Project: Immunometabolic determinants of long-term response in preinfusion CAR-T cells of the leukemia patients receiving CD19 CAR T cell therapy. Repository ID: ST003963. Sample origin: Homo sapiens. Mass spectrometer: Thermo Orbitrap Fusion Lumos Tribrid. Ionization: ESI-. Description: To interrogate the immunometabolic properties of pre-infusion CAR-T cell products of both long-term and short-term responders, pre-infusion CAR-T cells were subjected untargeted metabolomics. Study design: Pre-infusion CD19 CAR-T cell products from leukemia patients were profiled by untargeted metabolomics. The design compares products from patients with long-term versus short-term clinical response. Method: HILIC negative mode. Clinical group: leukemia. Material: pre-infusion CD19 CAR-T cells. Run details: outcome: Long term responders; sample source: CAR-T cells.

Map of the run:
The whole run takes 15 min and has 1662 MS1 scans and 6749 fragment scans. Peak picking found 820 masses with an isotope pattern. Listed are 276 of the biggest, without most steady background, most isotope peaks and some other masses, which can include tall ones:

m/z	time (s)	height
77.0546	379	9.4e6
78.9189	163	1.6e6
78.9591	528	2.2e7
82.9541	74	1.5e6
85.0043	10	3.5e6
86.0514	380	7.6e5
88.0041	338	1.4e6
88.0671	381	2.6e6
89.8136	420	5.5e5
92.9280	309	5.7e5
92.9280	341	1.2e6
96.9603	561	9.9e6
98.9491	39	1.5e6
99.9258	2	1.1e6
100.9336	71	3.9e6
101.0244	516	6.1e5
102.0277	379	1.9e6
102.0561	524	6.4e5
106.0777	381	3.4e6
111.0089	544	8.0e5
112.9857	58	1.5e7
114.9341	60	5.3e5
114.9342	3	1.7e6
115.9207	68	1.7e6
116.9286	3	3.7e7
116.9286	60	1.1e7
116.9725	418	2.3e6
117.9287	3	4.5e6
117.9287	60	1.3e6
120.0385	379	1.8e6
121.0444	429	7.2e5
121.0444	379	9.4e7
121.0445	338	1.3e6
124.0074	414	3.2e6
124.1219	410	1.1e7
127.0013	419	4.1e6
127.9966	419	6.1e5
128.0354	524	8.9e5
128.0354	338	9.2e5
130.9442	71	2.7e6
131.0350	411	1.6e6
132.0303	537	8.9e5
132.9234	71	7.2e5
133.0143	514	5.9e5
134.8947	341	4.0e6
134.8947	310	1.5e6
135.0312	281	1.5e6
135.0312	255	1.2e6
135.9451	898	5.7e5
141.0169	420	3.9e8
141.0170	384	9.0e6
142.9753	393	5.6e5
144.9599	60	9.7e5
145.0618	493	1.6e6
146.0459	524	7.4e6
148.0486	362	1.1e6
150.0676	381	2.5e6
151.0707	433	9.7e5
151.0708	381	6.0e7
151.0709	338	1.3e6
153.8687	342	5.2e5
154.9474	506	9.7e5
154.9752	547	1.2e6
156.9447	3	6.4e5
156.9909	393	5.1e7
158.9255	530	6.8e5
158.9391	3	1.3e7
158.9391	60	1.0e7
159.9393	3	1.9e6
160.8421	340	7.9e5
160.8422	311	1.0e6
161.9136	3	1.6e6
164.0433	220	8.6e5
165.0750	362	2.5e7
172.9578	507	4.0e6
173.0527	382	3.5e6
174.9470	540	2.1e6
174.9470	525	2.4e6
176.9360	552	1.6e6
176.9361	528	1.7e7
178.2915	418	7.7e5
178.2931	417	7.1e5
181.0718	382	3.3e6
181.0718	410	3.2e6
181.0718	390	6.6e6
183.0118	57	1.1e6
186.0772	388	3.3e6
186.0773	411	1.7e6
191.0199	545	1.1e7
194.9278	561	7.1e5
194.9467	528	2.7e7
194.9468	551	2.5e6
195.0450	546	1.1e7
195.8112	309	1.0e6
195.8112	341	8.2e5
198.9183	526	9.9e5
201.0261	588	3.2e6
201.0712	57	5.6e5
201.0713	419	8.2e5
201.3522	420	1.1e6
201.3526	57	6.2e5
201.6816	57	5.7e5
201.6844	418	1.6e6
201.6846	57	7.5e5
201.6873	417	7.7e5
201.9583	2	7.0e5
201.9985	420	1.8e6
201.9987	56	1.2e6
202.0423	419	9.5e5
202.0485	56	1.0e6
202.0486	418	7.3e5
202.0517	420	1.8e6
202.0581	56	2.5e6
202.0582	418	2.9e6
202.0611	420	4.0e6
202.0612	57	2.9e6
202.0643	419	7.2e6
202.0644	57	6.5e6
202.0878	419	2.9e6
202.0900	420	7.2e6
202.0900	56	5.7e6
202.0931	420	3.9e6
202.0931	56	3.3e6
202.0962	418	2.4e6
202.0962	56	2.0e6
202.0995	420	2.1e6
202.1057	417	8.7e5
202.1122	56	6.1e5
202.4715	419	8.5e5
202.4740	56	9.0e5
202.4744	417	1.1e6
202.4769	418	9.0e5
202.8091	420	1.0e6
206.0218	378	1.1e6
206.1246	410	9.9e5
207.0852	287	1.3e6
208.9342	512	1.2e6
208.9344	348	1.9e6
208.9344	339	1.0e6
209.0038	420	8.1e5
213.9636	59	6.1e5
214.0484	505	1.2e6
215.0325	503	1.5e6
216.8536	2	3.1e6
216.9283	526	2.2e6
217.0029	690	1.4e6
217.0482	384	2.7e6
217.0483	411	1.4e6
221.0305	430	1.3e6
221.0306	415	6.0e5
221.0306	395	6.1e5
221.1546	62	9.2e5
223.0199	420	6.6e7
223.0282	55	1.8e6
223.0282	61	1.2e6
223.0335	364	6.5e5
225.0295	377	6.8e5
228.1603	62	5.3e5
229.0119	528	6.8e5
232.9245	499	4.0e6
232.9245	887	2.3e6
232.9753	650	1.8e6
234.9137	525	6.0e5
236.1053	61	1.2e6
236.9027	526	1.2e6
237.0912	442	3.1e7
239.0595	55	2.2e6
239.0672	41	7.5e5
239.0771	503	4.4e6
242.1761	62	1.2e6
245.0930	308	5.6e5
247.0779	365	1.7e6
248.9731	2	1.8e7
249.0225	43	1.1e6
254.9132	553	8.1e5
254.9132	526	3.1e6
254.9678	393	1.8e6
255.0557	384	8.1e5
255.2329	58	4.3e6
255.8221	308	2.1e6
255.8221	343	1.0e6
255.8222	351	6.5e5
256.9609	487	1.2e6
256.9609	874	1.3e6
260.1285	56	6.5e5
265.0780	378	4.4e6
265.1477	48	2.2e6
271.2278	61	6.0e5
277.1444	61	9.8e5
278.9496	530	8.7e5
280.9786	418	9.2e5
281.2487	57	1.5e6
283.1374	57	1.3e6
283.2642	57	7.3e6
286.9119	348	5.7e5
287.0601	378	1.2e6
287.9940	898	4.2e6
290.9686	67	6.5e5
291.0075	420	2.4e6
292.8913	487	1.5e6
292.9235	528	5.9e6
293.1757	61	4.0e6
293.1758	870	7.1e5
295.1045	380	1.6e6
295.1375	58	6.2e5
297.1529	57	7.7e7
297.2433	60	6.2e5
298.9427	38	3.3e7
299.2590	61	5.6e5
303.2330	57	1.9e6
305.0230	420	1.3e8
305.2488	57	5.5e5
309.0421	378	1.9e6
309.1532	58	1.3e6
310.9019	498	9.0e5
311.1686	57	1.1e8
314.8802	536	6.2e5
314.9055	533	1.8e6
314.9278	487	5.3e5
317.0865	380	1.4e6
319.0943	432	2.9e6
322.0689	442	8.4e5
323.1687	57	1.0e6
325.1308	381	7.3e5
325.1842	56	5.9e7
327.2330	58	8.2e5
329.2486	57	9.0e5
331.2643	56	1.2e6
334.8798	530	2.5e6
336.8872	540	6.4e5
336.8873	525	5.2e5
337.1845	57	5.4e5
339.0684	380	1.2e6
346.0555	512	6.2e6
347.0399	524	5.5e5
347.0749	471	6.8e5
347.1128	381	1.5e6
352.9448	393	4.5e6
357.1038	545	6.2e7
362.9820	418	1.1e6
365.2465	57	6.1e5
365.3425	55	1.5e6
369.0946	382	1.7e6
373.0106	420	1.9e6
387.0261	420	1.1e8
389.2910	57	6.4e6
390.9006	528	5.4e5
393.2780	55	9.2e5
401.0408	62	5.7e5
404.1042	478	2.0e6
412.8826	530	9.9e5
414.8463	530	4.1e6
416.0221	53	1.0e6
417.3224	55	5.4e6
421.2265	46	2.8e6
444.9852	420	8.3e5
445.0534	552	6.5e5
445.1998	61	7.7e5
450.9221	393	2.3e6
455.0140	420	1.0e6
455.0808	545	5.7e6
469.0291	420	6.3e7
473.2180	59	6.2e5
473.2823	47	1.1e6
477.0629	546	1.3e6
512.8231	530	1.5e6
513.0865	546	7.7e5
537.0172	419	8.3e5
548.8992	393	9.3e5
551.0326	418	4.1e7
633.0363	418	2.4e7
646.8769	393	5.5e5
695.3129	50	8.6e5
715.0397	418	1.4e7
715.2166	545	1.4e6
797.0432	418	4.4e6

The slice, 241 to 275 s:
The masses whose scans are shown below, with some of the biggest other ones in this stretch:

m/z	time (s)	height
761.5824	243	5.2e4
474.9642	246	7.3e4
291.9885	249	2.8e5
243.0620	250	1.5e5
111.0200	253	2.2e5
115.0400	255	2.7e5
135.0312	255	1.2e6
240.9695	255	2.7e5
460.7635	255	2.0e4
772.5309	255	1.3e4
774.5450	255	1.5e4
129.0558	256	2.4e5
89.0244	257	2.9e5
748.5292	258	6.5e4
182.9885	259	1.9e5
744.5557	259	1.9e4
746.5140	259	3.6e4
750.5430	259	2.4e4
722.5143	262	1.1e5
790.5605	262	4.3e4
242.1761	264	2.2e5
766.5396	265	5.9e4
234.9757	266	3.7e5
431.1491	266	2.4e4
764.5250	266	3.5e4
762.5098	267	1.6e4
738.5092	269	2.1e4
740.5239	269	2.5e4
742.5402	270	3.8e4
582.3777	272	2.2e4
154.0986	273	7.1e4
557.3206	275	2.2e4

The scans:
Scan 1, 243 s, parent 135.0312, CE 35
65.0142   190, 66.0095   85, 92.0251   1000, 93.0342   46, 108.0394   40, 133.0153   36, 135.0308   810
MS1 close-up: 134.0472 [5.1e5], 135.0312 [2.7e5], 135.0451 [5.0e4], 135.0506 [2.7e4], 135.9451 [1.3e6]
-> The ion is C5H3N4O-. Confidence 1.00.
Annotated peaks:
65.0142 C3HN2- (C2H2N2O lost)
92.0251 C4H2N3- (HNCO lost)
135.0308 C5H3N4O- (precursor)

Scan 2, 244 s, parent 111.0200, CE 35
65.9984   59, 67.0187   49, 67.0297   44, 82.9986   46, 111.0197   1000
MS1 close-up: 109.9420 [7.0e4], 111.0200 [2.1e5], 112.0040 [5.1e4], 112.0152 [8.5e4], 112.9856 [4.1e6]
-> The ion is C4H3N2O2-. Confidence 1.00.
Annotated peaks:
65.9984 C3NO- (CH3NO lost)
67.0297 C3H3N2- (CO2 lost)
111.0197 C4H3N2O2- (precursor)

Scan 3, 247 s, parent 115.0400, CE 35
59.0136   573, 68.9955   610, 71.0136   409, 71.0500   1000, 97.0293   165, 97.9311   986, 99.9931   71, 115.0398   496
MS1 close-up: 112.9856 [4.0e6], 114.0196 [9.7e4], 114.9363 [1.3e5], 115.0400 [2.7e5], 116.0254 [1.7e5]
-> The ion is C5H7O3-. Confidence 1.00.
Annotated peaks:
59.0136 C2H3O2- (C3H4O lost)
71.0136 C3H3O2- (C2H4O lost)
71.0500 C4H7O- (CO2 lost)
97.0293 C5H5O2- (H2O lost)
115.0398 C5H7O3- (precursor)

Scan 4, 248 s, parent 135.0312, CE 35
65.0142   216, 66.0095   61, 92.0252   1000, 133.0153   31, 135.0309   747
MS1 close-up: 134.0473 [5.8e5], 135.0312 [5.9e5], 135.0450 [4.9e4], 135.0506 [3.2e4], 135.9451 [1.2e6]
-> The ion is C5H3N4O-. Confidence 1.00. Class: Imidazopyrimidines.
Annotated peaks:
65.0142 C3HN2- (C2H2N2O lost)
92.0252 C4H2N3- (HNCO lost)
135.0309 C5H3N4O- (precursor)

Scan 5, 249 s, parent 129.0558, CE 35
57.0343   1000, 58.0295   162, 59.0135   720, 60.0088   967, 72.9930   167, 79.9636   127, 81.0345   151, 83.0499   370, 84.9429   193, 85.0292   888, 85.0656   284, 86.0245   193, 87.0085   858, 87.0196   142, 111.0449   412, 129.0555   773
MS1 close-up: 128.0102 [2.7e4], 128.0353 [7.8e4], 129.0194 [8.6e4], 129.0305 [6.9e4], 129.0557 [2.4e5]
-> The ion is C6H9O3-. Confidence 1.00.
Annotated peaks:
57.0343 C3H5O- (C3H4O2 lost)
59.0135 C2H3O2- (C4H6O lost)
72.9930 C2HO3- (C4H8 lost)
81.0345 C5H5O- (CH4O2 lost)
83.0499 C5H7O- (CH2O2 lost)
85.0292 C4H5O2- (C2H4O lost)
85.0656 C5H9O- (CO2 lost)
87.0085 C3H3O3- (C3H6 lost)
111.0449 C6H7O2- (H2O lost)
129.0555 C6H9O3- (precursor)

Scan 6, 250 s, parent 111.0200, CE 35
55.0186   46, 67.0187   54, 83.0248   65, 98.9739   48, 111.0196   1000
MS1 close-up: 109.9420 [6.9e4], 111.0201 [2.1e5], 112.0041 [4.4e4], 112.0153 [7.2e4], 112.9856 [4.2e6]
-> The ion is C4H3N2O2-. Confidence 0.99.
Annotated peaks:
55.0186 C3H3O- (CN2O lost)
83.0248 C3H3N2O- (CO lost)
111.0196 C4H3N2O2- (precursor)

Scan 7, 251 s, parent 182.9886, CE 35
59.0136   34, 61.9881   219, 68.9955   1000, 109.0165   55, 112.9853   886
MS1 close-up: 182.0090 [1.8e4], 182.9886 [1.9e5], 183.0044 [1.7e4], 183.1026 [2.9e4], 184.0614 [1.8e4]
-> The ion is C3HF6O2-. Confidence 0.99.
Annotated peaks:
68.9955 CF3-
112.9853 C2F3O2- (CHF3 lost)

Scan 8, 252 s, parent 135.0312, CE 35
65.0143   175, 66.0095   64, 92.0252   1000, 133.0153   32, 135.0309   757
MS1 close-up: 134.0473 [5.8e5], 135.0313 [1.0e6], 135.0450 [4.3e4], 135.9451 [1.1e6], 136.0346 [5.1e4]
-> The ion is C5H3N4O-. Confidence 1.00.
Annotated peaks:
65.0143 C3HN2- (C2H2N2O lost)
92.0252 C4H2N3- (HNCO lost)
135.0309 C5H3N4O- (precursor)

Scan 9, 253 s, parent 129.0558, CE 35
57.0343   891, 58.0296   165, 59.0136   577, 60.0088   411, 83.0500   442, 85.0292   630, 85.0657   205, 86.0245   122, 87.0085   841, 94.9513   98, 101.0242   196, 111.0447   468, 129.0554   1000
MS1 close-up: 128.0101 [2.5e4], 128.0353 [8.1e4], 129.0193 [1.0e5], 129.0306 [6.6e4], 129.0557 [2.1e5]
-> The ion is C6H9O3-. Confidence 1.00.
Annotated peaks:
57.0343 C3H5O- (C3H4O2 lost)
59.0136 C2H3O2- (C4H6O lost)
83.0500 C5H7O- (CH2O2 lost)
85.0292 C4H5O2- (C2H4O lost)
85.0657 C5H9O- (CO2 lost)
87.0085 C3H3O3- (C3H6 lost)
101.0242 C4H5O3- (C2H4 lost)
111.0447 C6H7O2- (H2O lost)
129.0554 C6H9O3- (precursor)

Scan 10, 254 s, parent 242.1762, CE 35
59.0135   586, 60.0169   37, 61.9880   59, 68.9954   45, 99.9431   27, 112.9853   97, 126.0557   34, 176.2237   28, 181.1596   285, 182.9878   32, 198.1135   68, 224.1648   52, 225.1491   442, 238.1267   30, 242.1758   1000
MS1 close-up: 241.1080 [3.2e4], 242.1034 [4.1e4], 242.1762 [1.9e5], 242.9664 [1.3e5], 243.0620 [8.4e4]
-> The ion is C13H24NO3-. Confidence 0.97. Class: Fatty Acyls.
Annotated peaks:
59.0135 C2H3O2-
126.0557 C6H8NO2-
181.1596 C12H21O- (CH3NO2 lost)
198.1135 C10H16NO3- (C3H8 lost)
224.1648 C13H22NO2- (H2O lost)
225.1491 C13H21O3- (NH3 lost)
242.1758 C13H24NO3- (precursor)

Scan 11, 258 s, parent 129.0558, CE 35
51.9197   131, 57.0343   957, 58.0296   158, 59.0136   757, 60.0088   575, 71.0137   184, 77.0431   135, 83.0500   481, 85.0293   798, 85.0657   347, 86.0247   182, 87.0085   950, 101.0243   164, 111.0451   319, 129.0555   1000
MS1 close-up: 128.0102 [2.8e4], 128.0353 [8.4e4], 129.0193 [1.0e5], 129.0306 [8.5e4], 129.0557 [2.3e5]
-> The ion is C6H9O3-. Confidence 1.00.
Annotated peaks:
57.0343 C3H5O- (C3H4O2 lost)
59.0136 C2H3O2- (C4H6O lost)
71.0137 C3H3O2- (C3H6O lost)
83.0500 C5H7O- (CH2O2 lost)
85.0293 C4H5O2- (C2H4O lost)
85.0657 C5H9O- (CO2 lost)
87.0085 C3H3O3- (C3H6 lost)
101.0243 C4H5O3- (C2H4 lost)
111.0451 C6H7O2- (H2O lost)
129.0555 C6H9O3- (precursor)

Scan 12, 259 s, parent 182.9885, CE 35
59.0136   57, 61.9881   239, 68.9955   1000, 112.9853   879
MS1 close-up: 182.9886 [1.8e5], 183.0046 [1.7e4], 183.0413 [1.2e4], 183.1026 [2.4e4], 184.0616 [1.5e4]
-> The ion is C3HF6O2-. Confidence 0.99.
Annotated peaks:
68.9955 CF3-
112.9853 C2F3O2- (CHF3 lost)

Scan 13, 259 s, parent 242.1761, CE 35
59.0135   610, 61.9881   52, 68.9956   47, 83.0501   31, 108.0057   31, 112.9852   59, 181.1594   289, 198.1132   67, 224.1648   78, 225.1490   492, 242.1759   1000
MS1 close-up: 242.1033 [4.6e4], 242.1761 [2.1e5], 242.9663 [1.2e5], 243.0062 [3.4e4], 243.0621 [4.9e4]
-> C13H24NO3-; most likely C13H25NO3 as [M-H]-. No structure assigned. Confidence 0.74.
Possible structures for C13H25NO3 [M-H]- (probability):
7% 13-amino-13-oxotridecanoic acid, NC(=O)CCCCCCCCCCCC(=O)O (in silico)
4% 2-amino-4-oxotridecanoic acid, CCCCCCCCCC(=O)CC(N)C(=O)O
89% not listed
Annotated peaks:
59.0135 C2H3O2-
83.0501 C5H7O-
181.1594 C12H21O- (CH3NO2 lost)
198.1132 C10H16NO3- (C3H8 lost)
224.1648 C13H22NO2- (H2O lost)
225.1490 C13H21O3- (NH3 lost)
242.1759 C13H24NO3- (precursor)

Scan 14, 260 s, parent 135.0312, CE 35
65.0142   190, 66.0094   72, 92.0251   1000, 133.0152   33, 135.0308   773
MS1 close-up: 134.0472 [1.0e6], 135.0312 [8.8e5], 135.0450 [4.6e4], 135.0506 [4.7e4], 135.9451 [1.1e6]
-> The ion is C5H3N4O-. Confidence 1.00.
Annotated peaks:
65.0142 C3HN2- (C2H2N2O lost)
92.0251 C4H2N3- (HNCO lost)
135.0308 C5H3N4O- (precursor)

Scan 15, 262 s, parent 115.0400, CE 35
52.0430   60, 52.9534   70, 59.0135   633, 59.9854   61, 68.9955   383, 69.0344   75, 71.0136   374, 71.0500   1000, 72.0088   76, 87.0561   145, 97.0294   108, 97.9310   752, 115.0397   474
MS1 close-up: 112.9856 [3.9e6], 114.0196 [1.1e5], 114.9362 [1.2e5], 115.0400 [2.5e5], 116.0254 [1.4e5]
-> The ion is C5H7O3-. Confidence 1.00.
Annotated peaks:
59.0135 C2H3O2- (C3H4O lost)
69.0344 C4H5O- (CH2O2 lost)
71.0136 C3H3O2- (C2H4O lost)
71.0500 C4H7O- (CO2 lost)
97.0294 C5H5O2- (H2O lost)
115.0397 C5H7O3- (precursor)

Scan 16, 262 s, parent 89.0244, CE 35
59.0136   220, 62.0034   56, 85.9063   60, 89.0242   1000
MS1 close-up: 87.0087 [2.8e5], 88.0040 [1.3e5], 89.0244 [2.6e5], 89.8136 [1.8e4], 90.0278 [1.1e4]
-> C3H5O3-; most likely C3H6O3 as [M-H]-. No structure assigned. Confidence 0.96.
Possible structures for C3H6O3 [M-H]- (probability):
36% 3-hydroxypropionic acid, O=C(O)CCO
11% 3-(hydroxymethyl)oxiran-2-ol, OCC1OC1O
10% Methoxyacetic acid, COCC(=O)O
43% not listed
Annotated peaks:
59.0136 C2H3O2- (CH2O lost)
89.0242 C3H5O3- (precursor)

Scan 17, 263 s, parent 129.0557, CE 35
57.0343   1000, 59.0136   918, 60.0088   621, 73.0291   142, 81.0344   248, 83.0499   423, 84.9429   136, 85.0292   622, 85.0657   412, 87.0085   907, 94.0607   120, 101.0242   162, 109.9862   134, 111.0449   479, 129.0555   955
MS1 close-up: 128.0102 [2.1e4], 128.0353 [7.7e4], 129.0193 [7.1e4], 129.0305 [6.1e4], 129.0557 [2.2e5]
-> The ion is C6H9O3-. Confidence 1.00.
Annotated peaks:
57.0343 C3H5O- (C3H4O2 lost)
59.0136 C2H3O2- (C4H6O lost)
73.0291 C3H5O2- (C3H4O lost)
81.0344 C5H5O- (CH4O2 lost)
83.0499 C5H7O- (CH2O2 lost)
85.0292 C4H5O2- (C2H4O lost)
85.0657 C5H9O- (CO2 lost)
87.0085 C3H3O3- (C3H6 lost)
101.0242 C4H5O3- (C2H4 lost)
111.0449 C6H7O2- (H2O lost)
129.0555 C6H9O3- (precursor)

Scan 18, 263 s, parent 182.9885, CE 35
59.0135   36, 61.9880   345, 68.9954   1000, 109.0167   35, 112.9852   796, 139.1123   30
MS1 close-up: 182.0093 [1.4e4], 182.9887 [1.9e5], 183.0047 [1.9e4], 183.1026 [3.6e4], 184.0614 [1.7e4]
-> The ion is C3HF6O2-. Confidence 0.99.
Annotated peaks:
68.9954 CF3-
112.9852 C2F3O2- (CHF3 lost)

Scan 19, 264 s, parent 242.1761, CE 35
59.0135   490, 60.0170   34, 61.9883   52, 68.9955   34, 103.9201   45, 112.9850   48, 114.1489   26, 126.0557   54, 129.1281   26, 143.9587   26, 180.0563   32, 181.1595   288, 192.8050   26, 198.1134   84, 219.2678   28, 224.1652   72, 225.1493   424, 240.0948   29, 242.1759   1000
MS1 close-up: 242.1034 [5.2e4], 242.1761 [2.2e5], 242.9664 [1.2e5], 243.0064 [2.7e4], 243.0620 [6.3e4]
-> The ion is C13H24NO3-. Confidence 0.97.
Annotated peaks:
59.0135 C2H3O2-
126.0557 C6H8NO2-
129.1281 C8H17O-
181.1595 C12H21O- (CH3NO2 lost)
198.1134 C10H16NO3- (C3H8 lost)
224.1652 C13H22NO2- (H2O lost)
225.1493 C13H21O3- (NH3 lost)
242.1759 C13H24NO3- (precursor)

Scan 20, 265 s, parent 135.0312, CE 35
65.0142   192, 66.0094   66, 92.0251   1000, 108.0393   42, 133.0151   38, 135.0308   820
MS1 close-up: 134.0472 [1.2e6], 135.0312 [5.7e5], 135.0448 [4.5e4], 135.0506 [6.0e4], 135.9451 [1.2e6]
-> The ion is C5H3N4O-. Confidence 1.00.
Annotated peaks:
65.0142 C3HN2- (C2H2N2O lost)
92.0251 C4H2N3- (HNCO lost)
135.0308 C5H3N4O- (precursor)

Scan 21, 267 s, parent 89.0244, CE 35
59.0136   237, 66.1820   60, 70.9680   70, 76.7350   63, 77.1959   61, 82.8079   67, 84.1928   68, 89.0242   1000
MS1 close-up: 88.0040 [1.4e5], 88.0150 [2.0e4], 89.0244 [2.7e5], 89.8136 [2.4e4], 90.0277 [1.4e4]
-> The ion is C3H5O3-. A better scan would help confirm this.

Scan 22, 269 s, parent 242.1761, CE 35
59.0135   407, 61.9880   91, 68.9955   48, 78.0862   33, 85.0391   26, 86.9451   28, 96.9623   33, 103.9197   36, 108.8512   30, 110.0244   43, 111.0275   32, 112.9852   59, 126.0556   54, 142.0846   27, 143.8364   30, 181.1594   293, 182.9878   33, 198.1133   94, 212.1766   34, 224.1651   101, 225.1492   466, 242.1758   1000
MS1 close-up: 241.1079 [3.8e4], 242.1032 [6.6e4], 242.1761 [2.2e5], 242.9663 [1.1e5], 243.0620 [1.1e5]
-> The ion is C13H24NO3-. Confidence 0.97.
Annotated peaks:
59.0135 C2H3O2-
110.0244 C5H4NO2-
126.0556 C6H8NO2-
181.1594 C12H21O- (CH3NO2 lost)
198.1133 C10H16NO3- (C3H8 lost)
224.1651 C13H22NO2- (H2O lost)
225.1492 C13H21O3- (NH3 lost)
242.1758 C13H24NO3- (precursor)

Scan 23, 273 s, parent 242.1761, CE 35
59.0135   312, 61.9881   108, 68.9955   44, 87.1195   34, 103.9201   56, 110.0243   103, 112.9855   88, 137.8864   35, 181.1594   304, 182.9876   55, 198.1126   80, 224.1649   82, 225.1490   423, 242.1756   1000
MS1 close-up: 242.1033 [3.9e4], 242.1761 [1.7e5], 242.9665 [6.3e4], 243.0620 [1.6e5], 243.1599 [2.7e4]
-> The ion is C13H24NO3-. Confidence 0.97. Class: Fatty Acyls.
Annotated peaks:
59.0135 C2H3O2-
110.0243 C5H4NO2-
181.1594 C12H21O- (CH3NO2 lost)
198.1126 C10H16NO3- (C3H8 lost)
224.1649 C13H22NO2- (H2O lost)
225.1490 C13H21O3- (NH3 lost)
242.1756 C13H24NO3- (precursor)

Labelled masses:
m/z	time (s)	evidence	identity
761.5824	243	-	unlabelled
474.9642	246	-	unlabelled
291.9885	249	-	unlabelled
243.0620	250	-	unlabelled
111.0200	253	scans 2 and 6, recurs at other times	C4H3N2O2- (perhaps background, or a peak's tail)
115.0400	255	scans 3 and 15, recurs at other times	C5H7O3- (perhaps background, or a peak's tail)
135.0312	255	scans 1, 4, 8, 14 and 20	C5H3N4O-
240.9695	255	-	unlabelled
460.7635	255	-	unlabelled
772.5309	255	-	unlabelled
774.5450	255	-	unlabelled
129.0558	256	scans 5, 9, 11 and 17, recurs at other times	C6H9O3- (perhaps background, or a peak's tail)
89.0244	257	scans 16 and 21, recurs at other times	probably C3H6O3 [M-H]- (perhaps background, or a peak's tail)
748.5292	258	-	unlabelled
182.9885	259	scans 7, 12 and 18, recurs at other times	C3HF6O2- (perhaps background, or a peak's tail)
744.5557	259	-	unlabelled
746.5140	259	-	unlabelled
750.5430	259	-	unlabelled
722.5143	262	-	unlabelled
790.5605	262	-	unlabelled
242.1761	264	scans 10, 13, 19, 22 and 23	probably C13H25NO3 [M-H]-
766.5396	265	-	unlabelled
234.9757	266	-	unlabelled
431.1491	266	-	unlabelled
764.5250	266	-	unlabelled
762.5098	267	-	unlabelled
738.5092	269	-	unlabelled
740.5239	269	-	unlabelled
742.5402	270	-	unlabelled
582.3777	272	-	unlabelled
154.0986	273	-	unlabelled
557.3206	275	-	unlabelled